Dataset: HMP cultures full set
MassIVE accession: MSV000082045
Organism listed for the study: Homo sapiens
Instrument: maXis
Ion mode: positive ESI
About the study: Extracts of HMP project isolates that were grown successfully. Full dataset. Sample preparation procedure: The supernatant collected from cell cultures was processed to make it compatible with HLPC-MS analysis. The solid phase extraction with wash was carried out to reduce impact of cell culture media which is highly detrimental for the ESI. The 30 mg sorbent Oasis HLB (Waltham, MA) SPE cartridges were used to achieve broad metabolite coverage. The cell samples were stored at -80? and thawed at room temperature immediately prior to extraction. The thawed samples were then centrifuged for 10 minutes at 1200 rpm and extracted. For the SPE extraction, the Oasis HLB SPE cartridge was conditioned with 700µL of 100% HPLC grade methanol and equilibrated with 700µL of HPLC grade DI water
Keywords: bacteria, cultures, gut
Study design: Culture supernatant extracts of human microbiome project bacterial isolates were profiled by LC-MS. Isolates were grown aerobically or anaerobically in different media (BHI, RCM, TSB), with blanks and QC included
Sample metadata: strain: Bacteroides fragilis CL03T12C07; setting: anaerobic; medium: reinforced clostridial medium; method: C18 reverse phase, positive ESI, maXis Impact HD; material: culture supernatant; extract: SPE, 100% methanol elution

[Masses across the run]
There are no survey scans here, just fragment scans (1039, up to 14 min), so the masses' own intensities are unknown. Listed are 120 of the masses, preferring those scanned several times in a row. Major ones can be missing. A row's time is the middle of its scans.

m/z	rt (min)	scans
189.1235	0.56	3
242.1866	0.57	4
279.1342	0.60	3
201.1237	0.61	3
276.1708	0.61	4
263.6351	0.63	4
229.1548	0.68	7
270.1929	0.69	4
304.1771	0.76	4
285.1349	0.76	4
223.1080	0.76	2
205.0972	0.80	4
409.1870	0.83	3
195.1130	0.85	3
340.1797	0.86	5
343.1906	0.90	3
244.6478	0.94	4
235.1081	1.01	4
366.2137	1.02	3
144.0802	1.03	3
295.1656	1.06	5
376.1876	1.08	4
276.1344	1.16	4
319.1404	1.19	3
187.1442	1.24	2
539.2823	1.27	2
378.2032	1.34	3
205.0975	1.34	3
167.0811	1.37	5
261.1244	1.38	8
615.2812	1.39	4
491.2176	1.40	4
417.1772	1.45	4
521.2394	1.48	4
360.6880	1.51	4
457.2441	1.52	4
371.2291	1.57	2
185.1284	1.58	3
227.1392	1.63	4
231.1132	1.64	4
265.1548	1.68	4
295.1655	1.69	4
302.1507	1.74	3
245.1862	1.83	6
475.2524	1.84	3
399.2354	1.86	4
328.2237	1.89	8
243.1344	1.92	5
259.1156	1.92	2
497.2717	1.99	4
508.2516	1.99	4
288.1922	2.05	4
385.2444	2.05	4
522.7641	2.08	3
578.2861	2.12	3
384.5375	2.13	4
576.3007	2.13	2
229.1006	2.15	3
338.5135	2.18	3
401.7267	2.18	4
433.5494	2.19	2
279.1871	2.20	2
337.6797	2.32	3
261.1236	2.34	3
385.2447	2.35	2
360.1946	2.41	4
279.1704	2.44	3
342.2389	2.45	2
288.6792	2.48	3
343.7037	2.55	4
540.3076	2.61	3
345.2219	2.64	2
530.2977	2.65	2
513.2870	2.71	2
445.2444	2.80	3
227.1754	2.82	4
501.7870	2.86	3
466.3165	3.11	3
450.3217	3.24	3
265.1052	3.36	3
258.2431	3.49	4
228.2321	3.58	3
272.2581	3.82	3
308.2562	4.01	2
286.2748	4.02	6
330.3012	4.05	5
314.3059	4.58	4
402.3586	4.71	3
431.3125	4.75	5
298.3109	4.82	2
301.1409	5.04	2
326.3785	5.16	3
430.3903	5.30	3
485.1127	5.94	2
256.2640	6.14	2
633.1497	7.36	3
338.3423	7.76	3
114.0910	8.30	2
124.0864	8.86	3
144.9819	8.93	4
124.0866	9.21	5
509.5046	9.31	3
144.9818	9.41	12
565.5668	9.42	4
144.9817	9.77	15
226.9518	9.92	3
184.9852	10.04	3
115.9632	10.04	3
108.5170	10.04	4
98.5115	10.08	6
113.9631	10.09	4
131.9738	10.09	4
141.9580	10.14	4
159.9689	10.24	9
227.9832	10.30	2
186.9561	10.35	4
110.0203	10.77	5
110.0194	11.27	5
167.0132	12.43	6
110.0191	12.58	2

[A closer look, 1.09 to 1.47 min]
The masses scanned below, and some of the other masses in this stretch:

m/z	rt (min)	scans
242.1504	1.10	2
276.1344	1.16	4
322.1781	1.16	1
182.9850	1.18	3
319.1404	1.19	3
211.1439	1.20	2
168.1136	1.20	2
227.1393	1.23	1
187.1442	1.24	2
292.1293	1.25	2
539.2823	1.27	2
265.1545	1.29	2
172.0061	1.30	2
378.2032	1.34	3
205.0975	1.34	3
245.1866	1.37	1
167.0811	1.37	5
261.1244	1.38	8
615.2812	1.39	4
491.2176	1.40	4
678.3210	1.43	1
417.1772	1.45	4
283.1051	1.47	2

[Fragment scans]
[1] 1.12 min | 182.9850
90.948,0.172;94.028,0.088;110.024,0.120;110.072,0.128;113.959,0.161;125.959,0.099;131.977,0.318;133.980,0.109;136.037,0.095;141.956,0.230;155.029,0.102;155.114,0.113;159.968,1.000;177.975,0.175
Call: Likely inorganic or metal-containing ion. This scan alone may not settle the call.

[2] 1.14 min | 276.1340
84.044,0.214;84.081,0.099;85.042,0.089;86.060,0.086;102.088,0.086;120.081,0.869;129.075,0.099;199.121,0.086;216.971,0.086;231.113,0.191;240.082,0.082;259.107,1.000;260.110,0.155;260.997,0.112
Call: C14H18N3O3+; most likely C14H17N3O3 as [M+H]+. No structure assigned.
Peaks: 259.107 C14H15N2O3+; 231.113 C13H15N2O2+; 199.121 C13H15N2+; 120.081 C8H10N+; 86.060 C4H8NO+; 84.081 C5H10N+; 84.044 C4H6NO+

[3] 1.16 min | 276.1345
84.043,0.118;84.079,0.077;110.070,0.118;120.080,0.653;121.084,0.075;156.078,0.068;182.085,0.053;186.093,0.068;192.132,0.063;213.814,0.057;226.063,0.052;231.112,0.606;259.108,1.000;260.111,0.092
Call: Ion formula C14H18N3O3+; adduct and structure open. Class: Carboxylic acids and derivatives.
Peaks: 259.108 C14H15N2O3+; 231.112 C13H15N2O2+; 120.080 C8H10N+; 110.070 C5H8N3+; 84.043 C4H6NO+

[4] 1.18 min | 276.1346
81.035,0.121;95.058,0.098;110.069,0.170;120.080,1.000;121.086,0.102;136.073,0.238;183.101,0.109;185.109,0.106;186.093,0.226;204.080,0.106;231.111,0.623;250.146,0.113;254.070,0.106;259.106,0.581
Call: C14H18N3O3+; most likely C14H17N3O3 as [M+H]+. No structure assigned.
Peaks: 259.106 C14H15N2O3+; 231.111 C13H15N2O2+; 183.101 C10H15O3+; 121.086 C5H13O3+; 120.080 C8H10N+
Structure candidates for C14H17N3O3 [M+H]+, most likely first: 0.06 Cyclo(S-Phe-S-Gln), NC(=O)CCC1NC(=O)C(Cc2ccccc2)NC1=O; 0.05 CC=CC=C1C(=O)N(C2CCC(=O)NC2=O)CC1=CN; 0.89 none of these

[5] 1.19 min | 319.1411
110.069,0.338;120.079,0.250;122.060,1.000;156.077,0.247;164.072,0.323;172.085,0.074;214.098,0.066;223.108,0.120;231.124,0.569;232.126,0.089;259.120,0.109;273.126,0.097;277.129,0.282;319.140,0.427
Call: C15H19N4O4+; most likely C15H18N4O4 as [M+H]+. No structure assigned.
Peaks: 319.140 C15H19N4O4+ (precursor); 277.129 C13H17N4O3+; 231.124 C12H15N4O+; 223.108 C11H15N2O3+; 172.085 C10H10N3+; 156.077 C6H10N3O2+; 122.060 C7H8NO+; 120.079 C8H10N+
Structure candidates for C15H18N4O4 [M+H]+, most likely first: 0.17 CC(=O)c1cccn1CCC(=O)NC(Cc1cnc[nH]1)C(=O)O (in silico); 0.83 none of these

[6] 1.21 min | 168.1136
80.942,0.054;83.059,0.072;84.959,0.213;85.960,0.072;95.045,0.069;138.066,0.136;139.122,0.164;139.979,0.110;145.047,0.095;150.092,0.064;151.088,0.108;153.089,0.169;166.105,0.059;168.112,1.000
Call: Ion formula C8H14N3O+; adduct and structure open. This scan alone may not settle the call.

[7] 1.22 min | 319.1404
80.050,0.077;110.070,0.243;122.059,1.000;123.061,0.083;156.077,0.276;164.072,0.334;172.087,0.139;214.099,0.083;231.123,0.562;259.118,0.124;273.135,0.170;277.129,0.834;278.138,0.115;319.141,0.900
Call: C15H19N4O4+; most likely C15H18N4O4 as [M+H]+. No structure assigned. Class: Carboxylic acids and derivatives.
Peaks: 319.141 C15H19N4O4+ (precursor); 278.138 C13H18N4O3+•; 277.129 C13H17N4O3+; 273.135 C14H17N4O2+; 259.118 C13H15N4O2+; 231.123 C12H15N4O+; 172.087 C10H10N3+; 156.077 C6H10N3O2+; 122.059 C7H8NO+; 110.070 C5H8N3+; 80.050 C5H6N+
Structure candidates for C15H18N4O4 [M+H]+, most likely first: 0.17 CC(=O)c1cccn1CCC(=O)NC(Cc1cnc[nH]1)C(=O)O (in silico); 0.83 none of these

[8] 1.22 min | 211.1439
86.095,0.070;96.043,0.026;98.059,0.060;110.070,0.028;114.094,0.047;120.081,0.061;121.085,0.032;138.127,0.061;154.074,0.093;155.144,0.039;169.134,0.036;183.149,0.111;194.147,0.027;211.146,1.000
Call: Ranked ion formulas (unconfirmed): C11H19N2O2+, score 0.42. Mass differences fit CO to 183.149, C2H2O to 169.134, C3H9NO2 to 120.081. Small ions: 169.134 C9H17N2O+, 155.144 C10H19O+, 120.081 C8H10N+, 86.095 C5H12N+. Often a marker: 120.081 (phenylalanine immonium), 86.095 (leucine or isoleucine immonium); isomers are possible.

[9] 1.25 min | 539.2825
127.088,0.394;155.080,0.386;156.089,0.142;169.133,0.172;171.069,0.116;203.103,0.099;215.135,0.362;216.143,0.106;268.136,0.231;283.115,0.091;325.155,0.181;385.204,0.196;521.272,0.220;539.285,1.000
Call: C24H39N6O8+; most likely C24H38N6O8 as [M+H]+. No structure assigned. Class: Polypeptides. This scan alone may not settle the call.
Peaks: 539.285 C24H39N6O8+ (precursor); 521.272 C24H37N6O7+; 169.133 C9H17N2O+
Structure candidates for C24H38N6O8 [M+H]+, most likely first: 0.17 CC(C)C(NC(=O)C1CCCN1C(=O)CNC(=O)C1CC(O)CN1C(=O)C1CCCN1C(=O)CN)C(=O)O (in silico); 0.83 none of these

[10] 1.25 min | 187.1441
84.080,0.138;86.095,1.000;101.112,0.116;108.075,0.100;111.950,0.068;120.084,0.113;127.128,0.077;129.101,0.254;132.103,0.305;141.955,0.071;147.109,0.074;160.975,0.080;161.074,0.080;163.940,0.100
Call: C9H19N2O2+; most likely C9H18N2O2 as [M+H]+. No structure assigned.
Peaks: 129.101 C6H13N2O+; 86.095 C5H12N+; 84.080 C5H10N+

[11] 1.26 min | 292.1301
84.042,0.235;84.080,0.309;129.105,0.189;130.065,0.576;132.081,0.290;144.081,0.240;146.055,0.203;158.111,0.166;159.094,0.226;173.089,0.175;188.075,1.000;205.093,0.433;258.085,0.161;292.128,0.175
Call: Best ion formula, uncertain: C14H18N3O4+. Much of the strong signal is not assigned to this ion.

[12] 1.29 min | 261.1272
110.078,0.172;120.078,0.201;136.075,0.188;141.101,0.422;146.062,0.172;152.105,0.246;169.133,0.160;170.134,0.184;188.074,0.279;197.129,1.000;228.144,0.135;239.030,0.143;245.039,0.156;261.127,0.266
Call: C11H21N2O3S+; most likely C11H20N2O3S as [M+H]+. No structure assigned. This scan alone may not settle the call.
Peaks: 261.127 C11H21N2O3S+ (precursor); 197.129 C10H17N2O2+; 188.074 C8H14NO2S+; 169.133 C9H17N2O+; 146.062 C6H12NOS+; 141.101 C7H13N2O+; 136.075 C8H10NO+

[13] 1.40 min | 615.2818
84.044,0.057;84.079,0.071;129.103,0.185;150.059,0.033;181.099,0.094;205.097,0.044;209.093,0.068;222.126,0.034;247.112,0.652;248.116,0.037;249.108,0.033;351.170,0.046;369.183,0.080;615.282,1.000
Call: C26H43N6O9S+; most likely C26H42N6O9S as [M+H]+. No structure assigned. Class: Polypeptides.
Peaks: 615.282 C26H43N6O9S+ (precursor); 351.170 C13H27N4O5S+; 205.097 C11H13N2O2+; 181.099 C6H17N2O2S+; 150.059 C5H12NO2S+; 129.103 C6H13N2O+; 84.079 C5H10N+; 84.044 C4H6NO+
Structure candidates for C26H42N6O9S [M+H]+, most likely first: 0.23 CSCCC(NC(=O)C1CCCN1C(=O)C(CCC(=O)O)NC(=O)C(CCCCN)NC(=O)C1CCC(=O)N1)C(=O)O (in silico); 0.77 none of these

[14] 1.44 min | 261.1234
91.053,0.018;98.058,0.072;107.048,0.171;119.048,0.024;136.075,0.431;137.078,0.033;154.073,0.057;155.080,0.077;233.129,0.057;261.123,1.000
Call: C14H16N2O3, [M+H]+: cyclo(tyrosyl-prolyl) or an isomer (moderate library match). O=C1C(Cc2ccc(O)cc2)N=C(O)C2CCCN12.
Peaks: 261.123 C14H17N2O3+ (precursor); 233.129 C13H17N2O2+; 155.080 C7H11N2O2+; 154.073 C7H10N2O2+•; 136.075 C8H10NO+; 119.048 C8H7O+; 107.048 C7H7O+; 91.053 C7H7+

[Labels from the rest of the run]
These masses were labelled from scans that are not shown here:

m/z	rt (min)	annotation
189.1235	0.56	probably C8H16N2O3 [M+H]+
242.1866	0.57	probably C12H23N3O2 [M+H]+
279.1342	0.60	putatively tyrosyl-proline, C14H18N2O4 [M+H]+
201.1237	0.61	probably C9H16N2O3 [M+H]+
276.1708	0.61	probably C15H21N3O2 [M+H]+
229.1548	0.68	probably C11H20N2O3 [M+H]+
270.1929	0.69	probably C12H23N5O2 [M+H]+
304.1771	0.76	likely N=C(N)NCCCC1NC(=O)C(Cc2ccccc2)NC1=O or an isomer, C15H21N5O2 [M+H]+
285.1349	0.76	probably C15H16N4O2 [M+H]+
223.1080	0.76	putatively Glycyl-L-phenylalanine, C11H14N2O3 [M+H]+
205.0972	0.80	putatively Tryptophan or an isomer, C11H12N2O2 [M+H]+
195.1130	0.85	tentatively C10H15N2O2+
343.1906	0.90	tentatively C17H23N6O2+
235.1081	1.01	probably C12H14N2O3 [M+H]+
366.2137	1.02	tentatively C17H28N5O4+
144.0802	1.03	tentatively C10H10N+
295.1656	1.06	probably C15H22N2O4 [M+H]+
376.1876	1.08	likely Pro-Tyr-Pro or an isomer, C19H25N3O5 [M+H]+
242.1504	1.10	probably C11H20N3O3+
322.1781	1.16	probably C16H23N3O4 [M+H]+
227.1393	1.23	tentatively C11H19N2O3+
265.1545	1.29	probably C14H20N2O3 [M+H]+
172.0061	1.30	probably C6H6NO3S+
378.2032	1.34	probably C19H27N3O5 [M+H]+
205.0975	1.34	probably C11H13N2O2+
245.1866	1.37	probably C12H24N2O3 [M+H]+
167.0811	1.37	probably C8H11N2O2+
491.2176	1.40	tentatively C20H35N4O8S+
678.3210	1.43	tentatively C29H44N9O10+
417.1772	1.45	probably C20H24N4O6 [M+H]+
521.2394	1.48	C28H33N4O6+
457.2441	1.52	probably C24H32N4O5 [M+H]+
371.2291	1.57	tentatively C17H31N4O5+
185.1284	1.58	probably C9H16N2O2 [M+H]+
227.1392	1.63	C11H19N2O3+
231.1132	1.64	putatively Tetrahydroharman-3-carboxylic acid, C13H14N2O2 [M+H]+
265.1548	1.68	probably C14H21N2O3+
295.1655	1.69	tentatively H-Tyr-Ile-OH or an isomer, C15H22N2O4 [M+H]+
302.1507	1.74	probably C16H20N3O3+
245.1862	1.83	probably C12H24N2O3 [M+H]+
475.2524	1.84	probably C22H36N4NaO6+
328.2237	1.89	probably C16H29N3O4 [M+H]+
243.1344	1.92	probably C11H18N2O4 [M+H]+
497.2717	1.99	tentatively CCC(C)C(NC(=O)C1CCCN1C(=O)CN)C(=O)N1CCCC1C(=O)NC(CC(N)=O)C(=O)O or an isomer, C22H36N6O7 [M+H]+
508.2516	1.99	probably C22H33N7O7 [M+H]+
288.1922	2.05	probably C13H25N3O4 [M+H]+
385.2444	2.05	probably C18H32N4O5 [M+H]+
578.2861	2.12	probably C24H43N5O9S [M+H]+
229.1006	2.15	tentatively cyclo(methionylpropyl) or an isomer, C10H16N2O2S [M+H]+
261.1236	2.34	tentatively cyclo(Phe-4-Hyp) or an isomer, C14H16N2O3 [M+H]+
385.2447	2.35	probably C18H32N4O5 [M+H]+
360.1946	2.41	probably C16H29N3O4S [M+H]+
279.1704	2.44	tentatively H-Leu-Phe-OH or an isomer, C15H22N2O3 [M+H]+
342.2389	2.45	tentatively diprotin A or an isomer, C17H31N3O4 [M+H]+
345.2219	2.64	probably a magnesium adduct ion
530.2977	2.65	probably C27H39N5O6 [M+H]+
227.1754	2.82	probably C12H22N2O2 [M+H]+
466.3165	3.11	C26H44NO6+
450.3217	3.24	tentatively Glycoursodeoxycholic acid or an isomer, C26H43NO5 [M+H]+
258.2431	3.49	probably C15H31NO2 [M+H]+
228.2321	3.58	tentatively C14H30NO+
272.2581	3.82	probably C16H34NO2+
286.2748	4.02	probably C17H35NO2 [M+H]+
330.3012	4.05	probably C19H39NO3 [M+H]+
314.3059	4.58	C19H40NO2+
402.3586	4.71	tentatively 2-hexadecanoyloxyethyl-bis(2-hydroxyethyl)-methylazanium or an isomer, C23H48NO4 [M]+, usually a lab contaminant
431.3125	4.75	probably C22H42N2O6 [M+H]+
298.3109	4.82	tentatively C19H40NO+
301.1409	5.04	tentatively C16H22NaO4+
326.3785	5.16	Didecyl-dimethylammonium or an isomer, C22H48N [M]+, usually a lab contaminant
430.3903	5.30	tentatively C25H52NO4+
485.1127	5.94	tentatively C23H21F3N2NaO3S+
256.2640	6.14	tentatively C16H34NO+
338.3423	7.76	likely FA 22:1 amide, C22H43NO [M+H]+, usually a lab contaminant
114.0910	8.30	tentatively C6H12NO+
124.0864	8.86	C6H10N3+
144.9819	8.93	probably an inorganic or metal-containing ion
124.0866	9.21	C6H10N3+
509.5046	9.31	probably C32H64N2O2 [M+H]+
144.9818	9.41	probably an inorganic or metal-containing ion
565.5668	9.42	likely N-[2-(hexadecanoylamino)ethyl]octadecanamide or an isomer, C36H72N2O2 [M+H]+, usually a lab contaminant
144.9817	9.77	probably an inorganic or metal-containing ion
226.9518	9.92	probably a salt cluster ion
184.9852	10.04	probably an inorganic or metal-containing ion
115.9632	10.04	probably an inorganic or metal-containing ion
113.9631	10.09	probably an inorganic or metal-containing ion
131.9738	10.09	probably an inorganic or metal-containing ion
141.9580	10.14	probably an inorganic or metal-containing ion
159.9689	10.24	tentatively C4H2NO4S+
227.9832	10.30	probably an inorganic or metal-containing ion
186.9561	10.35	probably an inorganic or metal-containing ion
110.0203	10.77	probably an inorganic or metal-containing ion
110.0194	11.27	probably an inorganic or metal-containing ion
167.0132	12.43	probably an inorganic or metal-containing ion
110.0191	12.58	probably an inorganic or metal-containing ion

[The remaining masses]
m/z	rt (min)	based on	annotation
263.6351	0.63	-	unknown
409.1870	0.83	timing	probably [2M+H]+ of the molecule that gives 205.0972 (putatively Tryptophan or an isomer)
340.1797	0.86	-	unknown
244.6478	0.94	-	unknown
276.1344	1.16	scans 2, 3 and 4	probably C14H17N3O3 [M+H]+
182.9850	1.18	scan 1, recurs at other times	probably an inorganic or metal-containing ion (perhaps background, or a peak's tail)
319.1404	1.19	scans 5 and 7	probably C15H18N4O4 [M+H]+
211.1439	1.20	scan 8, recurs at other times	unknown (perhaps background, or a peak's tail)
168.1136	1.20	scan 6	probably C8H14N3O+
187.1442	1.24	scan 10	probably C9H18N2O2 [M+H]+
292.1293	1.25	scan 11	tentatively C14H18N3O4+ (the spectrum may be mixed)
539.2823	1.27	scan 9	probably C24H38N6O8 [M+H]+
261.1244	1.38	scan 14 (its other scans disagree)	tentatively cyclo(tyrosyl-prolyl) or an isomer, C14H16N2O3 [M+H]+
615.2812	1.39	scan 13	probably C26H42N6O9S [M+H]+
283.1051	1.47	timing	probably [M+Na]+ of the molecule that gives 261.1244 (tentatively cyclo(tyrosyl-prolyl) or an isomer)
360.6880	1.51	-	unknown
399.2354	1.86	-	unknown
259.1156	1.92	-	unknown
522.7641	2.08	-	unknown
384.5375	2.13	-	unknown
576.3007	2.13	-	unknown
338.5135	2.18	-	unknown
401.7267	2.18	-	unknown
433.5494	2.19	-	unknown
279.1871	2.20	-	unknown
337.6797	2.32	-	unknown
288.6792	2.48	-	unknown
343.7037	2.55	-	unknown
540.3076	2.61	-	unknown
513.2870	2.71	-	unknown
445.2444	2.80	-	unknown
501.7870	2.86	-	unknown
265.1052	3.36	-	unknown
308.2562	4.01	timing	probably [M+Na]+ of the molecule that gives 286.2748 (C17H35NO2)
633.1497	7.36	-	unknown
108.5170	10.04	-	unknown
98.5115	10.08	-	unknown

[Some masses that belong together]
- At 0.80 min, 2 masses probably come from one molecule, putatively Tryptophan or an isomer (C11H12N2O2): 205.0972 [M+H]+ and 409.1870 [2M+H]+.
- At 1.38 min, 2 masses probably come from one molecule, tentatively cyclo(tyrosyl-prolyl) or an isomer (C14H16N2O3): 261.1244 [M+H]+ and 283.1051 [M+Na]+.
- At 4.02 min, 2 masses probably come from one molecule, C17H35NO2: 286.2748 [M+H]+ and 308.2562 [M+Na]+.